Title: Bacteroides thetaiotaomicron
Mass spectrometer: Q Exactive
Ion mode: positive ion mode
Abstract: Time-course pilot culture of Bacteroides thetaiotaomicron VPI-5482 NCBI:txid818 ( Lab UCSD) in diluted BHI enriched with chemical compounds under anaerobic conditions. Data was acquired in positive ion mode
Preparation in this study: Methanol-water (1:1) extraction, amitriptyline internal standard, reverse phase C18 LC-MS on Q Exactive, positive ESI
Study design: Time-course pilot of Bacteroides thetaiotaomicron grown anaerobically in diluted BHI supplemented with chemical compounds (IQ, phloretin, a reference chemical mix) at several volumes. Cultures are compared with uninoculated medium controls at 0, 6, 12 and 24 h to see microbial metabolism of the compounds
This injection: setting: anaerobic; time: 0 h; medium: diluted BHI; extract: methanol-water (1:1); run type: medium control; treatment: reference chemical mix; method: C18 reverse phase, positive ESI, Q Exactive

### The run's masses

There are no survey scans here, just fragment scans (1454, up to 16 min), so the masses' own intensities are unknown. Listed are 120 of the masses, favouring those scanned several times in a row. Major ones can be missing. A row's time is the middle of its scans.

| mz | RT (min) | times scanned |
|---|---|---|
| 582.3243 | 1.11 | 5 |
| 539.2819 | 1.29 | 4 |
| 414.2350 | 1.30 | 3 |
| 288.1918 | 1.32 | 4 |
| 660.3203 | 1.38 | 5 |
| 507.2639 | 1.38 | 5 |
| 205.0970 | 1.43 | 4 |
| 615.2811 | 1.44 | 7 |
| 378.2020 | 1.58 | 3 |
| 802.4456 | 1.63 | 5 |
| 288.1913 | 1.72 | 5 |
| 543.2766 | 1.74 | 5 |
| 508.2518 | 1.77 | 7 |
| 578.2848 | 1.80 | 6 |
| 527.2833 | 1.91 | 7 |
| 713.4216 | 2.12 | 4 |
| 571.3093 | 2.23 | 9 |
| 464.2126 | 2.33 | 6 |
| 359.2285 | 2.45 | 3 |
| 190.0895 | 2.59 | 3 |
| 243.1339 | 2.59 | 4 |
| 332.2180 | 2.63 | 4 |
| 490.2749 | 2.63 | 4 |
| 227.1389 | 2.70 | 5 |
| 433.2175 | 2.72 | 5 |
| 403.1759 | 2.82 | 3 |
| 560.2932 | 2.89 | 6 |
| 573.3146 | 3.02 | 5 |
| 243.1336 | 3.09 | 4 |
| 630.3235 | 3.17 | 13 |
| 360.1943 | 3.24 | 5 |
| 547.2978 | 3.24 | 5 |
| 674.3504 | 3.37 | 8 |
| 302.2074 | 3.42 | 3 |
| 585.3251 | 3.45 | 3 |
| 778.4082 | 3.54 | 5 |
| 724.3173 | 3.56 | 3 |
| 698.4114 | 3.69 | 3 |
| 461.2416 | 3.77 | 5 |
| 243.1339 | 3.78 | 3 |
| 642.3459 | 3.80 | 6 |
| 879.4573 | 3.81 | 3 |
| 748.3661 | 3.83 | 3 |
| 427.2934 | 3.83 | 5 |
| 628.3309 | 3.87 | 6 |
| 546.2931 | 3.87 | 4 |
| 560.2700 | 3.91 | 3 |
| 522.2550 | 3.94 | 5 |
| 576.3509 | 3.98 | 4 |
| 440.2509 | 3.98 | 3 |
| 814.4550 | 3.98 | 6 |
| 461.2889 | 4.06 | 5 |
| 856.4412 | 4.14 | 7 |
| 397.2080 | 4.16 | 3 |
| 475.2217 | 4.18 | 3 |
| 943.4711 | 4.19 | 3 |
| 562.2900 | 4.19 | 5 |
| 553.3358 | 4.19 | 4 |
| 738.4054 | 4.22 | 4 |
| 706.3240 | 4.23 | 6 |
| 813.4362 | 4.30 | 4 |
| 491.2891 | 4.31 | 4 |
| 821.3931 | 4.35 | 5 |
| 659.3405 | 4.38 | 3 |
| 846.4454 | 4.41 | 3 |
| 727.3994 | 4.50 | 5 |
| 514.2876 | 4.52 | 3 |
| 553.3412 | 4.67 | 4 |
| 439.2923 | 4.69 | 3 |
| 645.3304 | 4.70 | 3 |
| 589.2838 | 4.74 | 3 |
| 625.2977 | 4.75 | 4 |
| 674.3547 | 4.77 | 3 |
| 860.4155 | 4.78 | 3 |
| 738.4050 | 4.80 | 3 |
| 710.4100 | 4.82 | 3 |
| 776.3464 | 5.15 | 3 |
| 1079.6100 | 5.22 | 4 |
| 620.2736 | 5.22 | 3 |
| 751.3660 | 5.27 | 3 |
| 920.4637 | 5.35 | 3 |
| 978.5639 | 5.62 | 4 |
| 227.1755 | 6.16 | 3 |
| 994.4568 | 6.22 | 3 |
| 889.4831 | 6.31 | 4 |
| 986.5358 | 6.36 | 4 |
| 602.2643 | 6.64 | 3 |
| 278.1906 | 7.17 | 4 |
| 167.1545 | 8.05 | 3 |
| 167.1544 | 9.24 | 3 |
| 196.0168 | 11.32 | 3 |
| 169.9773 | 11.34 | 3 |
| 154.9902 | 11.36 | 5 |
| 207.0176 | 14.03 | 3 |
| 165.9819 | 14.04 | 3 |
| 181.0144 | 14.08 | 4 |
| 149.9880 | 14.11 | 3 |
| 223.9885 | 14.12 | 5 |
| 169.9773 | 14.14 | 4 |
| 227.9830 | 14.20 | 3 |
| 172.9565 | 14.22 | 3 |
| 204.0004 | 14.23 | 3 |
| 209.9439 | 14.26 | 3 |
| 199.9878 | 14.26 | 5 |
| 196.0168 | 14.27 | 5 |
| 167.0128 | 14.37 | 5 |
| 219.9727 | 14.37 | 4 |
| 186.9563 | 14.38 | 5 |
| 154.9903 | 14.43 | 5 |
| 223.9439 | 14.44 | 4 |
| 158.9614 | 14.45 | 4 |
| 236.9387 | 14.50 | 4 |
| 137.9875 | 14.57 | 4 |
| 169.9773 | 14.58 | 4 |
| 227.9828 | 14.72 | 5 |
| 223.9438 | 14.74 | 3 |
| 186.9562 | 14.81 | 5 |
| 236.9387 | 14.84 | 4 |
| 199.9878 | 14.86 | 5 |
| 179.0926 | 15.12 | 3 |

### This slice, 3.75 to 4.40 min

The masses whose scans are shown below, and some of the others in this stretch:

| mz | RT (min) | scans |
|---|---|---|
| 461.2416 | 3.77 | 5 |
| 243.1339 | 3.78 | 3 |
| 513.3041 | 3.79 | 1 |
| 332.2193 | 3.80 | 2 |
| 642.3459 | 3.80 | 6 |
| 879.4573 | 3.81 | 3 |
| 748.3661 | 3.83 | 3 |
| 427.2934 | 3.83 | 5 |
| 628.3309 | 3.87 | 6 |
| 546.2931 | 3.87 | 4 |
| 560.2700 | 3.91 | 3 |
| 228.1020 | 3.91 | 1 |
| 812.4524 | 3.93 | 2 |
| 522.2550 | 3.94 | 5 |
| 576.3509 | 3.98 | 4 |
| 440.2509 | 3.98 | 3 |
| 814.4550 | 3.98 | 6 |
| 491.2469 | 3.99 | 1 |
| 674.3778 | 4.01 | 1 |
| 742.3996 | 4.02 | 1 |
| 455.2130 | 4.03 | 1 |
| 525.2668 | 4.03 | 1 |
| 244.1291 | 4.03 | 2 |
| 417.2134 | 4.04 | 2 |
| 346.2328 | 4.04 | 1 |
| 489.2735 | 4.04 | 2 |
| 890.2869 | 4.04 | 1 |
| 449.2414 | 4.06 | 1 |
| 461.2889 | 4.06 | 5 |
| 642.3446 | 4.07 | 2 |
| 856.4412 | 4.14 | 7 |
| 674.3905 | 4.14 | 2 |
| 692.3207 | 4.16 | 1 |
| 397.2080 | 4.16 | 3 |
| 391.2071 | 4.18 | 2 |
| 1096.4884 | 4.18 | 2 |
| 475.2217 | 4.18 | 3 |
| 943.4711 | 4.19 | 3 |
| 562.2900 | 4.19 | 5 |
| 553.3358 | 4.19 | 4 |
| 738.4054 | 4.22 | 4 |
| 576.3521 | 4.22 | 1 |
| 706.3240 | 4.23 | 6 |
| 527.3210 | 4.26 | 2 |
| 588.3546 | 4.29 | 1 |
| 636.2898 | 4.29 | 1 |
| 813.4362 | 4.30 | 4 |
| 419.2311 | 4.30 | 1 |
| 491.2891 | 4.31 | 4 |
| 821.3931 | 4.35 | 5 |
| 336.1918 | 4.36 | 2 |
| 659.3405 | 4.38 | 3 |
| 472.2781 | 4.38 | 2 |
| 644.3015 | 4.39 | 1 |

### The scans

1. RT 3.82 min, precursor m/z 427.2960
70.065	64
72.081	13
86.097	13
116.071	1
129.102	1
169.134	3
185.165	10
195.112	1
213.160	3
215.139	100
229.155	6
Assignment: Formula C26H38N2O3 ([M+H]+), rings plus double bonds: 9. No structure assigned.
Peaks:
  m/z 70.065 C4H8N+
  m/z 72.081 C4H10N+
  m/z 86.097 C5H12N+
  m/z 185.165 C10H21N2O+
  m/z 215.139 C10H19N2O3+
  m/z 229.155 C11H21N2O3+ loss of C15H18

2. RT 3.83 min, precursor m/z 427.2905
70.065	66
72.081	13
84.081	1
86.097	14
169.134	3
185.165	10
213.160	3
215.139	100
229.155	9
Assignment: C21H39N4O5+; most likely C21H38N4O5 as [M+H]+. No structure assigned. Estimated probability 1.00.
Peaks:
  m/z 70.065 C4H8N+
  m/z 72.081 C4H10N+
  m/z 86.097 C5H12N+
  m/z 185.165 C10H21N2O+
  m/z 215.139 C10H19N2O3+
  m/z 229.155 C11H21N2O3+ loss of C10H18N2O2
Chance of each structure for C21H38N4O5 [M+H]+:
  CC(C)CC(NC(=O)C(N)C(C)C)C(=O)N1CCCC1C(=O)NC(C(=O)O)C(C)C, p=0.15
  CCC(C)C(NC(=O)C(N)C(C)C)C(=O)N1CCCC1C(=O)NC(C(=O)O)C(C)C (in silico), p=0.07
  not listed, p=0.78

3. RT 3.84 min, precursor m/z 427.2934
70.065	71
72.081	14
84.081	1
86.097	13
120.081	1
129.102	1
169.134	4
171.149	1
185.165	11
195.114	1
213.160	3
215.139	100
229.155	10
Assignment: C21H39N4O5+; most likely C21H38N4O5 as [M+H]+. No structure assigned. Estimated probability 1.00.
Peaks:
  m/z 70.065 C4H8N+
  m/z 72.081 C4H10N+
  m/z 86.097 C5H12N+
  m/z 185.165 C10H21N2O+
  m/z 215.139 C10H19N2O3+
  m/z 229.155 C11H21N2O3+ loss of C10H18N2O2
Chance of each structure for C21H38N4O5 [M+H]+:
  CC(C)CC(NC(=O)C(N)C(C)C)C(=O)N1CCCC1C(=O)NC(C(=O)O)C(C)C, p=0.15
  CCC(C)C(NC(=O)C(N)C(C)C)C(=O)N1CCCC1C(=O)NC(C(=O)O)C(C)C (in silico), p=0.07
  not listed, p=0.78

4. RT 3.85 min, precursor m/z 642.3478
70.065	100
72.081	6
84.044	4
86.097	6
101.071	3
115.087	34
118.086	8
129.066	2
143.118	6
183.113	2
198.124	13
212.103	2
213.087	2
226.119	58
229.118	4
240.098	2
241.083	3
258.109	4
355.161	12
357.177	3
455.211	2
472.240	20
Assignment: C28H48N7O10+; most likely C28H47N7O10 as [M+H]+. No structure assigned. Estimated probability 1.00.
Peaks:
  m/z 70.065 C4H8N+
  m/z 72.081 C4H10N+
  m/z 84.044 C4H6NO+
  m/z 86.097 C5H12N+
  m/z 115.087 C5H11N2O+
  m/z 118.086 C5H12NO2+
  m/z 143.118 C7H15N2O+
  m/z 198.124 C9H16N3O2+
  m/z 226.119 C10H16N3O3+
  m/z 472.240 C20H34N5O8+ loss of C8H14N2O2

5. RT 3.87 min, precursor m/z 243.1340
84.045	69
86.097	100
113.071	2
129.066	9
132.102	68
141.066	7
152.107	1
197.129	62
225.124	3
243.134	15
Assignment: Composition C11H19N2O4+; not identified further. Estimated probability 1.00.
Peaks:
  m/z 84.045 C4H6NO+ loss of C7H13NO3
  m/z 86.097 C5H12N+ loss of C6H7NO4
  m/z 129.066 C5H9N2O2+ loss of C6H10O2
  m/z 132.102 C6H14NO2+ loss of C5H5NO2
  m/z 141.066 C6H9N2O2+ loss of C5H10O2
  m/z 197.129 C10H17N2O2+ loss of CH2O2
  m/z 243.134 precursor

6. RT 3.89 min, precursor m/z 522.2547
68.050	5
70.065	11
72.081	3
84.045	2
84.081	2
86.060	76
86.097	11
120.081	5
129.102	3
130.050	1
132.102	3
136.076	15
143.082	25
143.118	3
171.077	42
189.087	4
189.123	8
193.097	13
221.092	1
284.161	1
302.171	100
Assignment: C24H36N5O8+; most likely C24H35N5O8 as [M+H]+. No structure assigned. Estimated probability 0.99. Class: Carboxylic acids and derivatives.
Peaks:
  m/z 68.050 C4H6N+
  m/z 70.065 C4H8N+
  m/z 86.060 C4H8NO+
  m/z 86.097 C5H12N+
  m/z 120.081 C8H10N+
  m/z 136.076 C8H10NO+
  m/z 143.082 C6H11N2O2+
  m/z 171.077 C7H11N2O3+
  m/z 189.123 C8H17N2O3+
  m/z 193.097 C10H13N2O2+
  m/z 302.171 C13H24N3O5+
Chance of each structure for C24H35N5O8 [M+H]+:
  CC(C)CC(NC(=O)CNC(=O)C1CC(O)CN1C(=O)C(Cc1ccc(O)cc1)NC(=O)CN)C(=O)O (in silico), p=0.06
  CCC(C)C(NC(=O)CNC(=O)C1CC(O)CN1C(=O)C(Cc1ccc(O)cc1)NC(=O)CN)C(=O)O (in silico), p=0.04
  not listed, p=0.90

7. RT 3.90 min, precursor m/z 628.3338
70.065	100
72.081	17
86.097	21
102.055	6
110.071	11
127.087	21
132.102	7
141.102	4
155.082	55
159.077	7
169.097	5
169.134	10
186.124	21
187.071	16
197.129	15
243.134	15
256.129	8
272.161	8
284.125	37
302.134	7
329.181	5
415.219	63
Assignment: C27H46N7O10+; most likely C27H45N7O10 as [M+H]+. No structure assigned. Estimated probability 0.92.
Peaks:
  m/z 70.065 C4H8N+
  m/z 72.081 C4H10N+
  m/z 86.097 C5H12N+
  m/z 102.055 C4H8NO2+
  m/z 110.071 C5H8N3+
  m/z 127.087 C6H11N2O+
  m/z 132.102 C6H14NO2+
  m/z 141.102 C7H13N2O+
  m/z 155.082 C7H11N2O2+
  m/z 159.077 C6H11N2O3+
  m/z 169.097 C8H13N2O2+
  m/z 169.134 C9H17N2O+
  m/z 186.124 C8H16N3O2+
  m/z 187.071 C7H11N2O4+
  m/z 197.129 C10H17N2O2+
  m/z 243.134 C11H19N2O4+
  m/z 256.129 C11H18N3O4+
  m/z 302.134 C12H20N3O6+
  m/z 415.219 C18H31N4O7+

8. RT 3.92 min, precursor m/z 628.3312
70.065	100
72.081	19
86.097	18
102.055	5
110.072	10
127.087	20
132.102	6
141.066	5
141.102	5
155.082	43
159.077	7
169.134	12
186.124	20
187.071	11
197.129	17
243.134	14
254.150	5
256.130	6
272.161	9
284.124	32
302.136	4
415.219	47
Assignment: C27H46N7O10+; most likely C27H45N7O10 as [M+H]+. No structure assigned. Estimated probability 0.92.
Peaks:
  m/z 70.065 C4H8N+
  m/z 72.081 C4H10N+
  m/z 86.097 C5H12N+
  m/z 102.055 C4H8NO2+
  m/z 110.072 C5H8N3+
  m/z 127.087 C6H11N2O+
  m/z 132.102 C6H14NO2+
  m/z 141.066 C6H9N2O2+
  m/z 141.102 C7H13N2O+
  m/z 155.082 C7H11N2O2+
  m/z 159.077 C6H11N2O3+
  m/z 169.134 C9H17N2O+
  m/z 186.124 C8H16N3O2+
  m/z 187.071 C7H11N2O4+
  m/z 197.129 C10H17N2O2+
  m/z 243.134 C11H19N2O4+
  m/z 254.150 C12H20N3O3+
  m/z 272.161 C12H22N3O4+
  m/z 415.219 C18H31N4O7+

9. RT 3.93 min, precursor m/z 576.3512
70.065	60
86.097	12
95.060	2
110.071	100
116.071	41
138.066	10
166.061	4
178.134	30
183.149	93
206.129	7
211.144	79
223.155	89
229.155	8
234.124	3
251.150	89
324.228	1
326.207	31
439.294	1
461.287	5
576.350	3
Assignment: C28H46N7O6+; most likely C28H45N7O6 as [M+H]+. No structure assigned. Estimated probability 1.00. Class: Polypeptides.
Peaks:
  m/z 70.065 C4H8N+
  m/z 86.097 C5H12N+
  m/z 110.071 C5H8N3+
  m/z 116.071 C5H10NO2+
  m/z 138.066 C6H8N3O+
  m/z 166.061 C7H8N3O2+
  m/z 178.134 C10H16N3+
  m/z 183.149 C10H19N2O+
  m/z 206.129 C11H16N3O+
  m/z 211.144 C11H19N2O2+
  m/z 223.155 C11H19N4O+
  m/z 229.155 C11H21N2O3+
  m/z 251.150 C12H19N4O2+
  m/z 326.207 C16H28N3O4+
  m/z 461.287 C23H37N6O4+ loss of C5H9NO2
  m/z 576.350 precursor

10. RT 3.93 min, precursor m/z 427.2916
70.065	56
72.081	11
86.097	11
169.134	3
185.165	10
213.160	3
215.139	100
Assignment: C21H39N4O5+; most likely C21H38N4O5 as [M+H]+. No structure assigned. Estimated probability 1.00.
Peaks:
  m/z 70.065 C4H8N+
  m/z 72.081 C4H10N+
  m/z 86.097 C5H12N+
  m/z 185.165 C10H21N2O+
  m/z 215.139 C10H19N2O3+
Chance of each structure for C21H38N4O5 [M+H]+:
  CC(C)CC(NC(=O)C(N)C(C)C)C(=O)N1CCCC1C(=O)NC(C(=O)O)C(C)C, p=0.15
  CCC(C)C(NC(=O)C(N)C(C)C)C(=O)N1CCCC1C(=O)NC(C(=O)O)C(C)C (in silico), p=0.07
  not listed, p=0.78

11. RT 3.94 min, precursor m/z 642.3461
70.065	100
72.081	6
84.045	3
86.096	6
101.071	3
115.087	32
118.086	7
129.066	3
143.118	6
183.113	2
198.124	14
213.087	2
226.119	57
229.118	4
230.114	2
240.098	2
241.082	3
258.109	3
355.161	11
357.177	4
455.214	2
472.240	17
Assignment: C28H48N7O10+; most likely C28H47N7O10 as [M+H]+. No structure assigned. Estimated probability 1.00.
Peaks:
  m/z 70.065 C4H8N+
  m/z 72.081 C4H10N+
  m/z 86.096 C5H12N+
  m/z 115.087 C5H11N2O+
  m/z 118.086 C5H12NO2+
  m/z 143.118 C7H15N2O+
  m/z 198.124 C9H16N3O2+
  m/z 226.119 C10H16N3O3+
  m/z 472.240 C20H34N5O8+ loss of C8H14N2O2

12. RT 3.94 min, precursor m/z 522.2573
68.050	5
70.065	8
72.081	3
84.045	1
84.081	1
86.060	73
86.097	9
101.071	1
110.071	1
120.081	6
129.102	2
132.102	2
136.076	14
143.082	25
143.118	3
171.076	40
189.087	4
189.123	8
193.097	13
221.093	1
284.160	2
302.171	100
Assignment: C24H36N5O8+; most likely C24H35N5O8 as [M+H]+. No structure assigned. Estimated probability 0.99.
Peaks:
  m/z 68.050 C4H6N+
  m/z 70.065 C4H8N+
  m/z 86.060 C4H8NO+
  m/z 86.097 C5H12N+
  m/z 120.081 C8H10N+
  m/z 136.076 C8H10NO+
  m/z 143.082 C6H11N2O2+
  m/z 171.076 C7H11N2O3+
  m/z 189.123 C8H17N2O3+
  m/z 193.097 C10H13N2O2+
  m/z 302.171 C13H24N3O5+
Chance of each structure for C24H35N5O8 [M+H]+:
  CC(C)CC(NC(=O)CNC(=O)C1CC(O)CN1C(=O)C(Cc1ccc(O)cc1)NC(=O)CN)C(=O)O (in silico), p=0.06
  CCC(C)C(NC(=O)CNC(=O)C1CC(O)CN1C(=O)C(Cc1ccc(O)cc1)NC(=O)CN)C(=O)O (in silico), p=0.04
  not listed, p=0.90

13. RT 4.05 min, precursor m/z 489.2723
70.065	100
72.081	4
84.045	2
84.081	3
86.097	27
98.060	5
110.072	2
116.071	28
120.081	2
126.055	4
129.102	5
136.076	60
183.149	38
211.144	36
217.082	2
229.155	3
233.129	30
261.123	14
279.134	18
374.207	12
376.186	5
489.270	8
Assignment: Tentatively CC(C)CC(N)C(=O)N1CCCC1C(=O)NC(Cc1ccc(O)cc1)C(=O)N1CCCC1C(=O)O or a related isomer (C25H36N4O6, [M+H]+). Estimated probability 0.67.
Peaks:
  m/z 70.065 C4H8N+
  m/z 72.081 C4H10N+
  m/z 86.097 C5H12N+
  m/z 98.060 C5H8NO+
  m/z 116.071 C5H10NO2+
  m/z 129.102 C6H13N2O+
  m/z 136.076 C8H10NO+
  m/z 183.149 C10H19N2O+
  m/z 211.144 C11H19N2O2+
  m/z 233.129 C13H17N2O2+
  m/z 261.123 C14H17N2O3+
  m/z 279.134 C14H19N2O4+
  m/z 374.207 C20H28N3O4+ loss of C5H9NO2
  m/z 376.186 C19H26N3O5+ loss of C6H11NO
  m/z 489.270 precursor

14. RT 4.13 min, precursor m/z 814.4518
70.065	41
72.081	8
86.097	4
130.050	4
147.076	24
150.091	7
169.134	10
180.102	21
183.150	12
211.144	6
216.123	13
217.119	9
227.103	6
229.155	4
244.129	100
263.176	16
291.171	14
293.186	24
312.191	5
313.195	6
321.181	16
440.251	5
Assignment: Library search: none. No formula scored well. By mass alone: 169.134 C9H17N2O+, 150.091 C9H12NO+, 147.076 C5H11N2O3+, 72.081 C4H10N+, 70.065 C4H8N+. Commonly read as 70.065 (proline immonium), though other structures fit.

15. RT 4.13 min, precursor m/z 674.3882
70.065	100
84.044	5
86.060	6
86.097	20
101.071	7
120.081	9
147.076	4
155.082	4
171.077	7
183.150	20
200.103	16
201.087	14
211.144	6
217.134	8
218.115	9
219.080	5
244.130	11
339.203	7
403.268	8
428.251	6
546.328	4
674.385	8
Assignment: C33H52N7O8+; most likely C33H51N7O8 as [M+H]+. No structure assigned. This scan alone may not settle the call. Estimated probability 0.81.
Peaks:
  m/z 70.065 C4H8N+
  m/z 84.044 C4H6NO+
  m/z 86.060 C4H8NO+
  m/z 86.097 C5H12N+
  m/z 101.071 C4H9N2O+
  m/z 120.081 C8H10N+
  m/z 147.076 C5H11N2O3+
  m/z 155.082 C7H11N2O2+
  m/z 171.077 C7H11N2O3+
  m/z 183.150 C10H19N2O+
  m/z 200.103 C8H14N3O3+
  m/z 201.087 C8H13N2O4+
  m/z 211.144 C11H19N2O2+
  m/z 217.134 C13H17N2O+
  m/z 218.115 C9H12N7+
  m/z 403.268 C21H39O7+
  m/z 428.251 C19H34N5O6+
  m/z 546.328 C28H44N5O6+ loss of C5H8N2O2
  m/z 674.385 precursor

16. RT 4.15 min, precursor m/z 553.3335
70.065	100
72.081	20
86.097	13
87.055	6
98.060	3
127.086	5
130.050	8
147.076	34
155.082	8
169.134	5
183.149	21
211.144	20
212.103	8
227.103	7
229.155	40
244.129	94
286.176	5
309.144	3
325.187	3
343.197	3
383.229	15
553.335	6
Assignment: Tentatively CC(C)CC(N)C(=O)N1CCCC1C(=O)NC(C(=O)N1CCCC1C(=O)NC(CCC(N)=O)C(=O)O)C(C)C or a related isomer (C26H44N6O7, [M+H]+). Estimated probability 0.52.
Peaks:
  m/z 70.065 C4H8N+
  m/z 72.081 C4H10N+
  m/z 86.097 C5H12N+
  m/z 87.055 C3H7N2O+
  m/z 127.086 C6H11N2O+
  m/z 130.050 C5H8NO3+
  m/z 147.076 C5H11N2O3+
  m/z 155.082 C7H11N2O2+
  m/z 169.134 C9H17N2O+
  m/z 183.149 C10H19N2O+
  m/z 211.144 C11H19N2O2+
  m/z 212.103 C9H14N3O3+
  m/z 227.103 C10H15N2O4+
  m/z 229.155 C11H21N2O3+
  m/z 244.129 C10H18N3O4+
  m/z 286.176 C13H24N3O4+
  m/z 383.229 C18H31N4O5+ loss of C8H14N2O2
  m/z 553.335 precursor
Chance of each structure for C26H44N6O7 [M+H]+:
  CC(C)CC(N)C(=O)N1CCCC1C(=O)NC(C(=O)N1CCCC1C(=O)NC(CCC(N)=O)C(=O)O)C(C)C, p=0.32
  not listed, p=0.68

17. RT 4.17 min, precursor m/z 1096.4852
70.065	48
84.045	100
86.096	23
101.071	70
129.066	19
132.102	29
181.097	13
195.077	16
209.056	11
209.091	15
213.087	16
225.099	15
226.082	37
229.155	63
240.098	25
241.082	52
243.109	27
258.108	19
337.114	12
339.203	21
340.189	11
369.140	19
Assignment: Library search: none. No formula scored well. By mass alone: 132.102 C6H14NO2+, 129.066 C5H9N2O2+, 101.071 C4H9N2O+, 86.096 C5H12N+, 84.045 C4H6NO+, 70.065 C4H8N+. Commonly read as 86.096 (leucine or isoleucine immonium), 84.045 (glutamate or glutamine fragment), 70.065 (proline immonium), though other structures fit.

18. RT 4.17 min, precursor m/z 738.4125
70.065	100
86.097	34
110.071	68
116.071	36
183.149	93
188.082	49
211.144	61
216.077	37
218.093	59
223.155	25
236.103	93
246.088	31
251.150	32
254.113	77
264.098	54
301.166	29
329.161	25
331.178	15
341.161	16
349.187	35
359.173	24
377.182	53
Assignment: C33H56N9O10+; most likely C33H55N9O10 as [M+H]+. No structure assigned. This scan alone may not settle the call. Estimated probability 0.76.
Peaks:
  m/z 70.065 C4H8N+
  m/z 86.097 C5H12N+
  m/z 110.071 C5H8N3+
  m/z 116.071 C5H10NO2+
  m/z 183.149 C10H19N2O+
  m/z 188.082 C10H10N3O+
  m/z 211.144 C11H19N2O2+
  m/z 216.077 C11H10N3O2+
  m/z 218.093 C11H12N3O2+
  m/z 223.155 C11H19N4O+
  m/z 236.103 C11H14N3O3+
  m/z 246.088 C12H12N3O3+
  m/z 251.150 C12H19N4O2+
  m/z 254.113 C11H16N3O4+
  m/z 341.161 C18H21N4O3+
  m/z 359.173 C19H19N8+

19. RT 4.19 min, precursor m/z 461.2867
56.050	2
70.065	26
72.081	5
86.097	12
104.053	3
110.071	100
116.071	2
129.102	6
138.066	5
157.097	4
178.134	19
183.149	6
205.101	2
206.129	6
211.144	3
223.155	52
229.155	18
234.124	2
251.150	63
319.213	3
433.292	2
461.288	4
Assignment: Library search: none. No formula scored well. By mass alone: 138.066 C6H8N3O+, 129.102 C6H13N2O+, 110.071 C5H8N3+, 86.097 C5H12N+, 70.065 C4H8N+. Commonly read as 110.071 (histidine immonium), 70.065 (proline immonium), though other structures fit.

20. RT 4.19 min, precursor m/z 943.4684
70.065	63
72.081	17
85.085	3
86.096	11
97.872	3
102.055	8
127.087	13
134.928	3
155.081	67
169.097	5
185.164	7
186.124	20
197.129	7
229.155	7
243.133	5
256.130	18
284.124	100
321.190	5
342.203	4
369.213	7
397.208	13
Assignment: Ion formula probably C40H67N10O16+. Estimated probability 0.74.
Peaks:
  m/z 70.065 C4H8N+
  m/z 72.081 C4H10N+
  m/z 86.096 C5H12N+
  m/z 102.055 C4H8NO2+
  m/z 127.087 C6H11N2O+
  m/z 155.081 C7H11N2O2+
  m/z 169.097 C8H13N2O2+
  m/z 185.164 C10H21N2O+
  m/z 186.124 C8H16N3O2+
  m/z 197.129 C10H17N2O2+
  m/z 229.155 C11H21N2O3+
  m/z 243.133 C11H19N2O4+
  m/z 284.124 C12H18N3O5+

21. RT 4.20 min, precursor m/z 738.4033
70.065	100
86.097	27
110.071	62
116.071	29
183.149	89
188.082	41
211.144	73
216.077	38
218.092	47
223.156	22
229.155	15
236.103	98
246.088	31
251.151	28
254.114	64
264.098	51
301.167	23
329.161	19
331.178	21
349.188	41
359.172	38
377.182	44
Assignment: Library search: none. No formula scored well. By mass alone: 116.071 C5H10NO2+, 110.071 C5H8N3+, 86.097 C5H12N+, 70.065 C4H8N+. Commonly read as 110.071 (histidine immonium), 86.097 (leucine or isoleucine immonium), 70.065 (proline immonium), though other structures fit.

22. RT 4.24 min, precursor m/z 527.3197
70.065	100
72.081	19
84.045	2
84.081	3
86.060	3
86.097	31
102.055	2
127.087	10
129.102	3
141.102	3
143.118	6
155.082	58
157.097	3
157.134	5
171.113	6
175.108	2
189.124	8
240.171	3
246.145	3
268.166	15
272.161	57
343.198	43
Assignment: Ion formula probably C24H43N6O7+. Estimated probability 0.54.
Peaks:
  m/z 70.065 C4H8N+
  m/z 72.081 C4H10N+
  m/z 86.097 C5H12N+
  m/z 127.087 C6H11N2O+
  m/z 143.118 C7H15N2O+
  m/z 155.082 C7H11N2O2+
  m/z 157.134 C8H17N2O+
  m/z 171.113 C8H15N2O2+
  m/z 189.124 C8H17N2O3+
  m/z 268.166 C13H22N3O3+
  m/z 272.161 C12H22N3O4+
  m/z 343.198 C15H27N4O5+ loss of C9H16N2O2

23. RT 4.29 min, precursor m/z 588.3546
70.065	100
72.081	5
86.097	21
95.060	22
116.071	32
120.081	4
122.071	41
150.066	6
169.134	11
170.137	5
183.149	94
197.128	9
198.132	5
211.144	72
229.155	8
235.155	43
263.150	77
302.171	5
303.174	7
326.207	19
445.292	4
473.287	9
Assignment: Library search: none. No formula scored well. By mass alone: 169.134 C9H17N2O+, 122.071 C6H8N3+, 116.071 C5H10NO2+, 95.060 C5H7N2+, 86.097 C5H12N+, 72.081 C4H10N+, 70.065 C4H8N+. Commonly read as 86.097 (leucine or isoleucine immonium), 70.065 (proline immonium), though other structures fit.

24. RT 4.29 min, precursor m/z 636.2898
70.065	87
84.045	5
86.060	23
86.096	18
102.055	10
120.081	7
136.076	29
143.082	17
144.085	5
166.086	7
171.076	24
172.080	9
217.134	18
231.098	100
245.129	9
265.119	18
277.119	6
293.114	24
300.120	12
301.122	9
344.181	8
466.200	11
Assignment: C29H42N5O11+; most likely C29H41N5O11 as [M+H]+. No structure assigned. Estimated probability 0.80.
Peaks:
  m/z 70.065 C4H8N+
  m/z 84.045 C4H6NO+
  m/z 86.060 C4H8NO+
  m/z 86.096 C5H12N+
  m/z 102.055 C4H8NO2+
  m/z 120.081 C8H10N+
  m/z 136.076 C8H10NO+
  m/z 143.082 C6H11N2O2+
  m/z 166.086 C9H12NO2+
  m/z 171.076 C7H11N2O3+
  m/z 217.134 C13H17N2O+
  m/z 231.098 C9H15N2O5+
  m/z 245.129 C14H17N2O2+
  m/z 265.119 C13H17N2O4+
  m/z 277.119 C14H17N2O4+
  m/z 293.114 C14H17N2O5+
  m/z 300.120 C12H18N3O6+
  m/z 301.122 C21H17O2+
  m/z 344.181 C15H26N3O6+

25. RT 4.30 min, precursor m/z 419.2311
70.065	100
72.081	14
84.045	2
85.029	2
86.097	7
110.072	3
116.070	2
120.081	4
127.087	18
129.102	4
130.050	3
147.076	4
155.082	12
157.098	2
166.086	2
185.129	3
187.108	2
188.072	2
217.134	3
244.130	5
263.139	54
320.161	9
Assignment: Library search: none. No formula scored well. By mass alone: 155.082 C7H11N2O2+, 127.087 C6H11N2O+, 86.097 C5H12N+, 72.081 C4H10N+, 70.065 C4H8N+. Commonly read as 70.065 (proline immonium), though other structures fit.

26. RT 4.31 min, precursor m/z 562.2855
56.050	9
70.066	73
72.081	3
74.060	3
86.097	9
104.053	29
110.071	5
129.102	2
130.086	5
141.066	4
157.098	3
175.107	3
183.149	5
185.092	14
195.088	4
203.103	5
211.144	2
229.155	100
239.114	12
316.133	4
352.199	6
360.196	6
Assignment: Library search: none. No formula scored well. By mass alone: 86.097 C5H12N+, 70.066 C4H8N+, 56.050 C3H6N+. Commonly read as 70.066 (proline immonium), though other structures fit.

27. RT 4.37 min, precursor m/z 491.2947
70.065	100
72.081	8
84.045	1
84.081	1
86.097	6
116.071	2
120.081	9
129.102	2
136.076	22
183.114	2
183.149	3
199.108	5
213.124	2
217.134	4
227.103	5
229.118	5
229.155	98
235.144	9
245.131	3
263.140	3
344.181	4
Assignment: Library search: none. Tentative formulas, best first: C27H43N2O4S+ 0.37. By mass alone: 136.076 C8H10NO+, 120.081 C8H10N+, 86.097 C5H12N+, 72.081 C4H10N+, 70.065 C4H8N+. Commonly read as 136.076 (tyrosine immonium), 70.065 (proline immonium), though other structures fit.

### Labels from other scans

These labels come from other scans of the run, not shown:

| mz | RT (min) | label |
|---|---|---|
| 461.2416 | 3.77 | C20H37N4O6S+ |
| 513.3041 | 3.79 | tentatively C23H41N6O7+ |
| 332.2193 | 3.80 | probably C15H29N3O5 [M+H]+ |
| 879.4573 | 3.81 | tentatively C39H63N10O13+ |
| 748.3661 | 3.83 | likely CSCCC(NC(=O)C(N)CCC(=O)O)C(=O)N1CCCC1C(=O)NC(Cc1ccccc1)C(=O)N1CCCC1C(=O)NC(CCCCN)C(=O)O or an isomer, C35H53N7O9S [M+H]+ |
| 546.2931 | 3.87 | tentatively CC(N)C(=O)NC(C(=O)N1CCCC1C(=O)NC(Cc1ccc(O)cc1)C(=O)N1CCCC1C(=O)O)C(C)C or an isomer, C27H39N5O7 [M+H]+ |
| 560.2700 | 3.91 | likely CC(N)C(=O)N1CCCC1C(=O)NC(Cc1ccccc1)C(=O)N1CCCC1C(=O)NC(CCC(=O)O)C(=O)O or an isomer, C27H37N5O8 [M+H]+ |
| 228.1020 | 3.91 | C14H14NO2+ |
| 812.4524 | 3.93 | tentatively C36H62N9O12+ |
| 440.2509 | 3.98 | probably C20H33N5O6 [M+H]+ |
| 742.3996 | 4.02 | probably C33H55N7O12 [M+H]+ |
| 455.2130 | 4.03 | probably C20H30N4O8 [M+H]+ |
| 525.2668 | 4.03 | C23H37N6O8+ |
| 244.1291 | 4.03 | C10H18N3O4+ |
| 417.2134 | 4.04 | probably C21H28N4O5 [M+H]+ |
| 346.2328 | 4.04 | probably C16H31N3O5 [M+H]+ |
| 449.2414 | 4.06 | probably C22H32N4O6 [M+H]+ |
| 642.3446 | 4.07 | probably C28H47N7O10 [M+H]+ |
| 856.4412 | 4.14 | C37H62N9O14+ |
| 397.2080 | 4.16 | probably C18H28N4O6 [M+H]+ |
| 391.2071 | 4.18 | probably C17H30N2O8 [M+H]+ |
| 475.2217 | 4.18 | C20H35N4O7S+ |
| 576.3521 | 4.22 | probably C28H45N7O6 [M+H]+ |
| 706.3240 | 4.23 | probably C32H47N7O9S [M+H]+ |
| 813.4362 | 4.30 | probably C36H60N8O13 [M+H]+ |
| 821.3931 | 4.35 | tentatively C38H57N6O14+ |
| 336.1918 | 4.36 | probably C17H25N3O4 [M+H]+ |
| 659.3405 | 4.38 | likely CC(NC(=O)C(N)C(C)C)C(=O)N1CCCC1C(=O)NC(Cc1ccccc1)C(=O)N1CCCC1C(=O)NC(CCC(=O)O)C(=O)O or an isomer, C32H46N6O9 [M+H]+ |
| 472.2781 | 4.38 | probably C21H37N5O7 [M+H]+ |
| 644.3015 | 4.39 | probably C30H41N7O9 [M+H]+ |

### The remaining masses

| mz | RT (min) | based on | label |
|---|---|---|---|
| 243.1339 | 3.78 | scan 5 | C11H19N2O4+ |
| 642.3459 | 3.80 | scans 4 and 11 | probably C28H47N7O10 [M+H]+ |
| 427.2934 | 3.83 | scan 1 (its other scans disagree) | probably C26H38N2O3 [M+H]+ |
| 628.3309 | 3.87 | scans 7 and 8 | probably C27H45N7O10 [M+H]+ |
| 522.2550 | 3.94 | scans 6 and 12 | probably C24H35N5O8 [M+H]+ |
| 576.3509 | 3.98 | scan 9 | probably C28H45N7O6 [M+H]+ |
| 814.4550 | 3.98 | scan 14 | unassigned |
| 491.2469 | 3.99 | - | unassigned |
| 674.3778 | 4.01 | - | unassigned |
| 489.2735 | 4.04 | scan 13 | tentatively CC(C)CC(N)C(=O)N1CCCC1C(=O)NC(Cc1ccc(O)cc1)C(=O)N1CCCC1C(=O)O or an isomer, C25H36N4O6 [M+H]+ |
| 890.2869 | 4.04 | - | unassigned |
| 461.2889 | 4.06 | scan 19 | unassigned |
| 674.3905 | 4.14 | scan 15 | probably C33H51N7O8 [M+H]+ |
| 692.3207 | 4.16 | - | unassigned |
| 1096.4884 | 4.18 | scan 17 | unassigned |
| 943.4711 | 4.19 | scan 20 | tentatively C40H67N10O16+ |
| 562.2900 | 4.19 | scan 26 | unassigned |
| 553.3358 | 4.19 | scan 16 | tentatively CC(C)CC(N)C(=O)N1CCCC1C(=O)NC(C(=O)N1CCCC1C(=O)NC(CCC(N)=O)C(=O)O)C(C)C or an isomer, C26H44N6O7 [M+H]+ |
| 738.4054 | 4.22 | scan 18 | probably C33H55N9O10 [M+H]+ |
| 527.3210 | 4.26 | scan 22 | tentatively C24H43N6O7+ |
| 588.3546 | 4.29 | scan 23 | unassigned |
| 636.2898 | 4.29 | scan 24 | probably C29H41N5O11 [M+H]+ |
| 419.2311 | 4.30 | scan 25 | unassigned |
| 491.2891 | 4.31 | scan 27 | unassigned |